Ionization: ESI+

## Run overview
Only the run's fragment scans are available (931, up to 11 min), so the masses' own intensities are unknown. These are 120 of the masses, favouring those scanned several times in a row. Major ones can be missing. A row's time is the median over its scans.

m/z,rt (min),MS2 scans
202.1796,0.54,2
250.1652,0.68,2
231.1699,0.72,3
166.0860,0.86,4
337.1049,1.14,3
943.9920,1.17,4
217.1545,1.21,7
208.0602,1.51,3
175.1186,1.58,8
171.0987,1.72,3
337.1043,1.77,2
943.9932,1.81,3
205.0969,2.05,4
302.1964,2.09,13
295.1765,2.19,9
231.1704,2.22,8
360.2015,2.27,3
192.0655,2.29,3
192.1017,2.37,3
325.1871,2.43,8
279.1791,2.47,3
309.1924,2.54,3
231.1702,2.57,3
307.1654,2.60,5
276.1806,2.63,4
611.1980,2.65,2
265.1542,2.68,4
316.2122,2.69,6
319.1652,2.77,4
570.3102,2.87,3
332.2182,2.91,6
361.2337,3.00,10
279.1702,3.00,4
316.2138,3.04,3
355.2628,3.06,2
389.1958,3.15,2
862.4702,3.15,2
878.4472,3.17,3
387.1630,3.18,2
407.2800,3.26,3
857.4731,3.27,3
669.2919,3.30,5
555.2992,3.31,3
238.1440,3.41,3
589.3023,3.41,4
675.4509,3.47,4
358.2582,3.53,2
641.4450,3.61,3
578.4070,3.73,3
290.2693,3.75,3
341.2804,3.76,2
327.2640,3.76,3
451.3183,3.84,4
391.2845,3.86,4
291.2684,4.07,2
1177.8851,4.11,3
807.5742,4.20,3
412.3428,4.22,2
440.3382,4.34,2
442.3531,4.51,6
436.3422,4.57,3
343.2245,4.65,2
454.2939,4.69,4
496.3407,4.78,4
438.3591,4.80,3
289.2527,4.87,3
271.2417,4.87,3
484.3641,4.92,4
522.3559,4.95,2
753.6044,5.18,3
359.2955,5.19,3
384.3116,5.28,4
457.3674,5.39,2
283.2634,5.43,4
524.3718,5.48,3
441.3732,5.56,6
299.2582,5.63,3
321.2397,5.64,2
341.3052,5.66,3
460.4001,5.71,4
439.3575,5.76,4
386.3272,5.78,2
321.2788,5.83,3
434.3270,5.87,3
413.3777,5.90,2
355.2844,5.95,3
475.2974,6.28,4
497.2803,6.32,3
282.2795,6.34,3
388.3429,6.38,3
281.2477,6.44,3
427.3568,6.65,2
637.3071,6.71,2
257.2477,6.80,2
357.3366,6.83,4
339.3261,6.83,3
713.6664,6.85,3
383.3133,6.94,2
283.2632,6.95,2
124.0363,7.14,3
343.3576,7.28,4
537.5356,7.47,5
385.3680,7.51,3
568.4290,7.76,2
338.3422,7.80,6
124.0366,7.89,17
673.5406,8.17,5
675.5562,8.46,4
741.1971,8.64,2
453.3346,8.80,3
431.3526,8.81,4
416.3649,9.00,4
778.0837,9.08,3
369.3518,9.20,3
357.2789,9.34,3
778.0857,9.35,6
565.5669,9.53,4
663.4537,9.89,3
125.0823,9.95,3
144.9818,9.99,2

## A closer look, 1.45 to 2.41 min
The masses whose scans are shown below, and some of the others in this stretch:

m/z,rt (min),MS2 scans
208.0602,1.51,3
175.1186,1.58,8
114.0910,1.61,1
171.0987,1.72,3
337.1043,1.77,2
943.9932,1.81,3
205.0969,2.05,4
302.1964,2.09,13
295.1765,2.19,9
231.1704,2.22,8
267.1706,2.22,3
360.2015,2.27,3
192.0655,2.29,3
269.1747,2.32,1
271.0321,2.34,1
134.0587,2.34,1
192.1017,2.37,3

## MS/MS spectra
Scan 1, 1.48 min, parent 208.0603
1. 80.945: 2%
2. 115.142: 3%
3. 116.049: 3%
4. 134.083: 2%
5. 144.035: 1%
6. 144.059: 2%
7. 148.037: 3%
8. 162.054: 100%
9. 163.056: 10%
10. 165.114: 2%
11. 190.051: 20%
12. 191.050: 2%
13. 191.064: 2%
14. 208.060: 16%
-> C10H10NO4+; most likely C10H9NO4 as [M+H]+. No structure assigned. This scan alone may not settle the call.
Fragment ions:
208.060: C10H10NO4+ (precursor)
162.054: C9H8NO2+ (loss of CH2O2)

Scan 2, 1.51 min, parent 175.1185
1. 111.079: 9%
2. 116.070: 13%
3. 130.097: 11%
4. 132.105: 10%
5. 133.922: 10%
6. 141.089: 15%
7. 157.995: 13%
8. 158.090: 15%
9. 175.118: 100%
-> Tentative composition C6H15N4O2+.

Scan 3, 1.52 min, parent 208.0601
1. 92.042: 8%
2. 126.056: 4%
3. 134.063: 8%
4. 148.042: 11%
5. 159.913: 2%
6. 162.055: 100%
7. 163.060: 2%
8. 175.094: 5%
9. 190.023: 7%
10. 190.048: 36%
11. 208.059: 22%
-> C10H10NO4+; most likely C10H9NO4 as [M+H]+. No structure assigned. This scan alone may not settle the call.
Fragment ions:
208.059: C10H10NO4+ (precursor)
162.055: C9H8NO2+ (loss of CH2O2)

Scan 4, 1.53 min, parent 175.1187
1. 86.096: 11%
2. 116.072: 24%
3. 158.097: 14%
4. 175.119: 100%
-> Tentative composition C6H15N4O2+.

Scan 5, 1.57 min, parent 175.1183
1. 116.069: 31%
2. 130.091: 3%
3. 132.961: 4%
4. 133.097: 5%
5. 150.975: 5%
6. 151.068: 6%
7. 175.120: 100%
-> [M+H]+ of C6H14N4O2; best candidate, uncertain: Arginine, NC(N)=NCCCC(N)C(=O)O. Likely class: Carboxylic acids and derivatives. This scan alone may not settle the call.
Fragment ions:
175.120: C6H15N4O2+ (precursor)
133.097: C5H13N2O2+ (loss of CH2N2)
Ranked candidates for C6H14N4O2 [M+H]+:
Arginine, NC(N)=NCCCC(N)C(=O)O: 0.62
not listed: 0.38

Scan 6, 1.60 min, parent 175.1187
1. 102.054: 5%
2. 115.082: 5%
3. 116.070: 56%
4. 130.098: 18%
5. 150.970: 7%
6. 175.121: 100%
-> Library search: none. Formula candidates: C6H15N4O2+, score 0.22. Mass differences fit CH3NO to 130.098. Low-mass fragments fit 116.070 C5H10NO2+.

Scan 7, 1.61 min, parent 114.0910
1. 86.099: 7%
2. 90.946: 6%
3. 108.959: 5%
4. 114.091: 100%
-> Tentative composition C6H12NO+.

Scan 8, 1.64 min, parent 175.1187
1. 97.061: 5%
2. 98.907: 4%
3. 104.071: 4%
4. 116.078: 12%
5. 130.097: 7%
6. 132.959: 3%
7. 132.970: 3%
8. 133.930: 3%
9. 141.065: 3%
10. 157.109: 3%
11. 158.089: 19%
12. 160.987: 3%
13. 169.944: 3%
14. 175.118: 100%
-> C6H15N4O2+; most likely C6H14N4O2 as [M+H]+. No structure assigned.

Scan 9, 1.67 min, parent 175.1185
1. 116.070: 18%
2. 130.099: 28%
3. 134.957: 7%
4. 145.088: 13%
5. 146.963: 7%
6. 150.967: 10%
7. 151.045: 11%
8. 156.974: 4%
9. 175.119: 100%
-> Tentative composition C6H15N4O2+.

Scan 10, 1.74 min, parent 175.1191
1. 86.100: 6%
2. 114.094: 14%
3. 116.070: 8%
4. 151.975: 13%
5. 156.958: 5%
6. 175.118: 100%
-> Tentative composition C6H15N4O2+.

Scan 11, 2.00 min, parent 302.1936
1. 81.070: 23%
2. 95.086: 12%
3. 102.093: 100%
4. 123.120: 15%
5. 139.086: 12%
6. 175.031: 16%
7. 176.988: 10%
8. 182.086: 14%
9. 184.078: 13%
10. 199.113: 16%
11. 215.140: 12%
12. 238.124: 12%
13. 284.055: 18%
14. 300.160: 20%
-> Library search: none. Formula: undetermined. Low-mass fragments fit 95.086 C7H11+, 81.070 C6H9+.

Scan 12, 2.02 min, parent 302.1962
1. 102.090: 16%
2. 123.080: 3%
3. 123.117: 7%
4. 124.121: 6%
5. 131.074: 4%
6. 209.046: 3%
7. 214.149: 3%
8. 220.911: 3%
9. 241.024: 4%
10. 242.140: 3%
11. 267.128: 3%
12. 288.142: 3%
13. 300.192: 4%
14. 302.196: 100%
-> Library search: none. Formula: undetermined. Low-mass fragments fit 123.117 C9H15+, 123.080 C8H11O+.

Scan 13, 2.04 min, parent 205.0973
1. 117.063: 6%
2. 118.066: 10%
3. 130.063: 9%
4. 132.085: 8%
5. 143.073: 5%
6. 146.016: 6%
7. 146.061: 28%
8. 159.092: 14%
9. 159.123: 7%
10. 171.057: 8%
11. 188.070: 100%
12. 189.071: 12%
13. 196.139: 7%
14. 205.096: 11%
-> The ion is C11H13N2O2+. Possibly formed in the source.
Fragment ions:
205.096: C11H13N2O2+ (precursor)
188.070: C11H10NO2+ (loss of NH3)
159.092: C10H11N2+ (loss of CH2O2)
118.066: C8H8N+ (loss of C3H5NO2)

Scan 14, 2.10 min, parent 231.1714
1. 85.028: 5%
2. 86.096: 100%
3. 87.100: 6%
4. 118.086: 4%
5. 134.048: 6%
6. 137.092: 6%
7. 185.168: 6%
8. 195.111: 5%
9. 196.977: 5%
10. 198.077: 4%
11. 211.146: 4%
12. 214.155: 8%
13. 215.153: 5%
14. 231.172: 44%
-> C11H23N2O3+; most likely C11H22N2O3 as [M+H]+. No structure assigned. Likely class: Carboxylic acids and derivatives. This scan alone may not settle the call.
Fragment ions:
231.172: C11H23N2O3+ (precursor)
137.092: C4H13N2O3+ (loss of C7H10)
118.086: C5H12NO2+
86.096: C5H12N+
85.028: C4H5O2+
Ranked candidates for C11H22N2O3 [M+H]+:
CCCCNCC(=O)NC(C(=O)O)C(C)C: 0.27
Leucylvaline, CC(C)CC(N)C(=O)NC(C(=O)O)C(C)C: 0.10
H-Ile-Val-OH, CCC(C)C(N)C(=O)NC(C(=O)O)C(C)C: 0.06
Valylleucine, CC(C)CC(NC(=O)C(N)C(C)C)C(=O)O: 0.03
not listed: 0.54

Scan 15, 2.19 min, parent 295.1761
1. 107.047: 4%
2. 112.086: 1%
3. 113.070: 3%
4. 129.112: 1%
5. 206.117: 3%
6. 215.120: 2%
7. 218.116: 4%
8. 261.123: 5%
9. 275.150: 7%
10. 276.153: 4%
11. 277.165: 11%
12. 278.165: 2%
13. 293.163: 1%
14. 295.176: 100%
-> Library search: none. Formula candidates: C14H23N4O3+, score 0.59. Top candidate: [M+H]+ of C14H22N4O3. If C14H23N4O3+: fragments: 277.165 C14H21N4O2+, 218.116 C13H16NO2+, 206.117 C12H16NO2+, 113.070 C5H9N2O+. Mass differences fit H2O to 277.165.

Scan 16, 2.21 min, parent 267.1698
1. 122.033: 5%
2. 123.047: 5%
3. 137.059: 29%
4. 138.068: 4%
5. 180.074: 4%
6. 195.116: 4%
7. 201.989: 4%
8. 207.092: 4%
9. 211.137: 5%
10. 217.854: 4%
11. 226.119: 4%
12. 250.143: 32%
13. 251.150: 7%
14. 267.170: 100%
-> [M+H]+ of C14H22N2O3; a weak lead is COc1cc(CCC(=O)NCCCCN)ccc1O or something close to it. Likely class: Phenols.
Fragment ions:
267.170: C14H23N2O3+ (precursor)
251.150: C14H21NO3+•
250.143: C14H20NO3+ (loss of NH3)
138.068: C8H10O2+•
137.059: C8H9O2+
Ranked candidates for C14H22N2O3 [M+H]+:
COc1cc(CCC(=O)NCCCCN)ccc1O: 0.38
not listed: 0.62

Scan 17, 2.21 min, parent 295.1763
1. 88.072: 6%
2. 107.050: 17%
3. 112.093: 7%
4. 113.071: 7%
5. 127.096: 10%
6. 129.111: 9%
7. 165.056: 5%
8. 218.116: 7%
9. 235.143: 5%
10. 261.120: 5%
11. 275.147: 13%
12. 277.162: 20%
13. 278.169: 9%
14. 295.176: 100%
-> Tentative composition C14H23N4O3+. This scan alone may not settle the call.

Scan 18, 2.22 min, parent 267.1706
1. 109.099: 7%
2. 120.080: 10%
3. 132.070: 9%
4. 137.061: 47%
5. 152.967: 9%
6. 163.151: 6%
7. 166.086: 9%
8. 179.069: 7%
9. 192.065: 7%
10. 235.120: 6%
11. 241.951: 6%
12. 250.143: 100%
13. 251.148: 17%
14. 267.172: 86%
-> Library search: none. Formula: undetermined. Mass differences fit NH3 to 250.143. Low-mass fragments fit 120.080 C8H10N+.

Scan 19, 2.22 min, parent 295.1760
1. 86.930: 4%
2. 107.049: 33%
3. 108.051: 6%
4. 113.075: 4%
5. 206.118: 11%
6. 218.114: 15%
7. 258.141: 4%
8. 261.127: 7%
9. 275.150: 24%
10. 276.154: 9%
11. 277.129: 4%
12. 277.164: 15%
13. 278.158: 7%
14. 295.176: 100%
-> Tentative composition C14H23N4O3+. This scan alone may not settle the call.

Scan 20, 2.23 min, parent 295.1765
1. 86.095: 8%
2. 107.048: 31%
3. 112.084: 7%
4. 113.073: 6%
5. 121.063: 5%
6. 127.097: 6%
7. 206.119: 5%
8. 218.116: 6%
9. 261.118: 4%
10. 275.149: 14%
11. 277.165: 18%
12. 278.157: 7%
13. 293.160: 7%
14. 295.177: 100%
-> Tentative composition C14H23N4O3+. This scan alone may not settle the call.
Fragment ions:
295.177: C14H23N4O3+ (precursor)
277.165: C14H21N4O2+ (loss of H2O)
127.097: C5H11N4+
121.063: C6H7N3+•
107.048: C7H7O+

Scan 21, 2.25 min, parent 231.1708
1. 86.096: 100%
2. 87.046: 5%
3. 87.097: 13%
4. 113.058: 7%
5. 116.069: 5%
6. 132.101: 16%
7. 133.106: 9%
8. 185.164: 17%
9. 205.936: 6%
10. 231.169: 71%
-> C11H23N2O3+; most likely C11H22N2O3 as [M+H]+. No structure assigned. Likely class: Carboxylic acids and derivatives.
Fragment ions:
231.169: C11H23N2O3+ (precursor)
185.164: C10H21N2O+ (loss of CH2O2)
132.101: C6H14NO2+ (loss of C5H9NO)
86.096: C5H12N+

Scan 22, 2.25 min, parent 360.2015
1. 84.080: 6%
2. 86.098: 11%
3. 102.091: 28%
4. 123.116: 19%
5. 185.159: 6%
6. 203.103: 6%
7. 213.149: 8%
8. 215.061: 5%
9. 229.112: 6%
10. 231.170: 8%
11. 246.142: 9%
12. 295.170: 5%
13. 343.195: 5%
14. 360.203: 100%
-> Tentative composition C17H30NO7+.

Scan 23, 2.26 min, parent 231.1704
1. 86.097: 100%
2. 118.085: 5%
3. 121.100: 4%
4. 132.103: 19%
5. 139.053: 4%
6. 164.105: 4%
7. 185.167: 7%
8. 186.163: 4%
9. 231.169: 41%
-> C11H23N2O3+; most likely C11H22N2O3 as [M+H]+. No structure assigned. Likely class: Carboxylic acids and derivatives. This scan alone may not settle the call.
Fragment ions:
231.169: C11H23N2O3+ (precursor)
86.097: C5H12N+

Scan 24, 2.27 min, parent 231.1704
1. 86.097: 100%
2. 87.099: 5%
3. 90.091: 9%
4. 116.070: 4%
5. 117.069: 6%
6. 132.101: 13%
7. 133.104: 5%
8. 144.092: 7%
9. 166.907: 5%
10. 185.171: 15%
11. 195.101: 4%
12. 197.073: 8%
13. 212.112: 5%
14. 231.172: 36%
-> C11H23N2O3+; most likely C11H22N2O3 as [M+H]+. No structure assigned. Likely class: Carboxylic acids and derivatives. This scan alone may not settle the call.
Fragment ions:
231.172: C11H23N2O3+ (precursor)
132.101: C6H14NO2+ (loss of C5H9NO)
117.069: C9H9+
116.070: C5H10NO2+
90.091: C4H12NO+
86.097: C5H12N+

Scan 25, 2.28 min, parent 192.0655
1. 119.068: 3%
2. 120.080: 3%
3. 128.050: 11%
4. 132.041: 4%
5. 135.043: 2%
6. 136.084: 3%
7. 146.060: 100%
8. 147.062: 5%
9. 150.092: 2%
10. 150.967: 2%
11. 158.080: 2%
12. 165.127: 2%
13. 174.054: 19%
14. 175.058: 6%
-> [M+H]+ of C10H9NO3, probably (2-oxo-2,3-dihydro-1H-indol-3-yl)acetic acid, O=C(O)CC1C(O)=Nc2ccccc21. Likely class: Indoles and derivatives.
Fragment ions:
174.054: C10H8NO2+ (loss of H2O)
146.060: C9H8NO+ (loss of CH2O2)
128.050: C9H6N+ (loss of CH2O2 + H2O)
Ranked candidates for C10H9NO3 [M+H]+:
(2-oxo-2,3-dihydro-1H-indol-3-yl)acetic acid, O=C(O)CC1C(O)=Nc2ccccc21: 0.78
4-hydroxy-1,2-dihydroquinoline-2-carboxylic acid, O=C(O)C1C=C(O)c2ccccc2N1: 0.03
not listed: 0.19

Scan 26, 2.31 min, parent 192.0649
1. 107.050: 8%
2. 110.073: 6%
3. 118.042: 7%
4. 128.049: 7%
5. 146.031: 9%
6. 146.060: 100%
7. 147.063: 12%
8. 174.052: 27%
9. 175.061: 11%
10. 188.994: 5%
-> [M+H]+ of C10H9NO3; best candidate, uncertain: (2-oxo-2,3-dihydro-1H-indol-3-yl)acetic acid, O=C(O)CC1C(O)=Nc2ccccc21. This scan alone may not settle the call.
Fragment ions:
146.060: C9H8NO+ (loss of CH2O2)
128.049: C9H6N+ (loss of CH2O2 + H2O)
Ranked candidates for C10H9NO3 [M+H]+:
(2-oxo-2,3-dihydro-1H-indol-3-yl)acetic acid, O=C(O)CC1C(O)=Nc2ccccc21: 0.55
5-hydroxyindole-3-acetic acid, O=C(O)Cc1c[nH]c2ccc(O)cc12: 0.04
not listed: 0.41

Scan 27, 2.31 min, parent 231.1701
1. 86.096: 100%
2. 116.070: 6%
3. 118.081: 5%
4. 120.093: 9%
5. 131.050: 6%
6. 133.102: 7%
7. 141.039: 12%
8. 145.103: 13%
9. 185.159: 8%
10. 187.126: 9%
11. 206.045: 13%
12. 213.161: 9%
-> C11H23N2O3+; most likely C11H22N2O3 as [M+H]+. No structure assigned. Likely class: Carboxylic acids and derivatives.
Fragment ions:
116.070: C5H10NO2+
86.096: C5H12N+

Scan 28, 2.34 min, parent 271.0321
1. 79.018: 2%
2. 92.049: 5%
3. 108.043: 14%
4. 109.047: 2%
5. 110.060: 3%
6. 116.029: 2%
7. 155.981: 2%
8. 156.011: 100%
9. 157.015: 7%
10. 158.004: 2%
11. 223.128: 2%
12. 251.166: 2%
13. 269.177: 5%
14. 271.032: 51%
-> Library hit: sulfamethizole; C9H10N4O2S2; [M+H]+; Cc1nnc(NS(=O)(=O)c2ccc(N)cc2)s1. Regioisomers cannot be ruled out by MS2. Class: Benzenoids > Benzene and substituted derivatives.
Fragment ions:
271.032: C9H11N4O2S2+ (precursor)
156.011: C6H6NO2S+ (piece *S(=O)(=O)c1ccc(N)cc1)
92.049: C6H6N+ (piece *c1ccc(N)cc1)

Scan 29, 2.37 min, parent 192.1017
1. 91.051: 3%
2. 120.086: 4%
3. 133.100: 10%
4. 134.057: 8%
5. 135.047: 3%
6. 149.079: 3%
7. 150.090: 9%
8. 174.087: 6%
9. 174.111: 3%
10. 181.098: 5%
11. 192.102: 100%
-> The ion is C11H14NO2+.

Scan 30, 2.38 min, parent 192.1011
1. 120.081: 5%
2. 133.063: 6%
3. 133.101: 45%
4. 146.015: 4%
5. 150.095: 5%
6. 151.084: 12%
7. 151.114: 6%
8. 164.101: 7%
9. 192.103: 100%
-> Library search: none. Formula candidates: C11H14NO2+, score 0.17. Low-mass fragments fit 133.101 C10H13+, 120.081 C8H10N+.

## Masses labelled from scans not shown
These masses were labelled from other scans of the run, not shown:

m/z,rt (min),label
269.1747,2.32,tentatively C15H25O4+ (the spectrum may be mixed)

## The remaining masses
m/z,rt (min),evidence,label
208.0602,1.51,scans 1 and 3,probably C10H9NO4 [M+H]+
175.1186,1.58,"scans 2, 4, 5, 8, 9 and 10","tentatively Arginine, C6H14N4O2 [M+H]+"
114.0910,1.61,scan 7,tentatively C6H12NO+
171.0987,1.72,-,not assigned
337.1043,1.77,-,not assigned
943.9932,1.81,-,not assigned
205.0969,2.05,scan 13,probably C11H13N2O2+
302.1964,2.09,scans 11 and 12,not assigned
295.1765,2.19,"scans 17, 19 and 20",tentatively C14H23N4O3+
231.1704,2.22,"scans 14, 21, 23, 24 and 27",probably C11H22N2O3 [M+H]+
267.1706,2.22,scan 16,"tentatively COc1cc(CCC(=O)NCCCCN)ccc1O or an isomer, C14H22N2O3 [M+H]+"
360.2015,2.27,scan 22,tentatively C17H30NO7+
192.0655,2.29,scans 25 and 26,"likely (2-oxo-2,3-dihydro-1H-indol-3-yl)acetic acid, C10H9NO3 [M+H]+"
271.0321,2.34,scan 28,"putatively sulfamethizole, C9H10N4O2S2 [M+H]+, often an added standard"
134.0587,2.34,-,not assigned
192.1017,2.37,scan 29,probably C11H14NO2+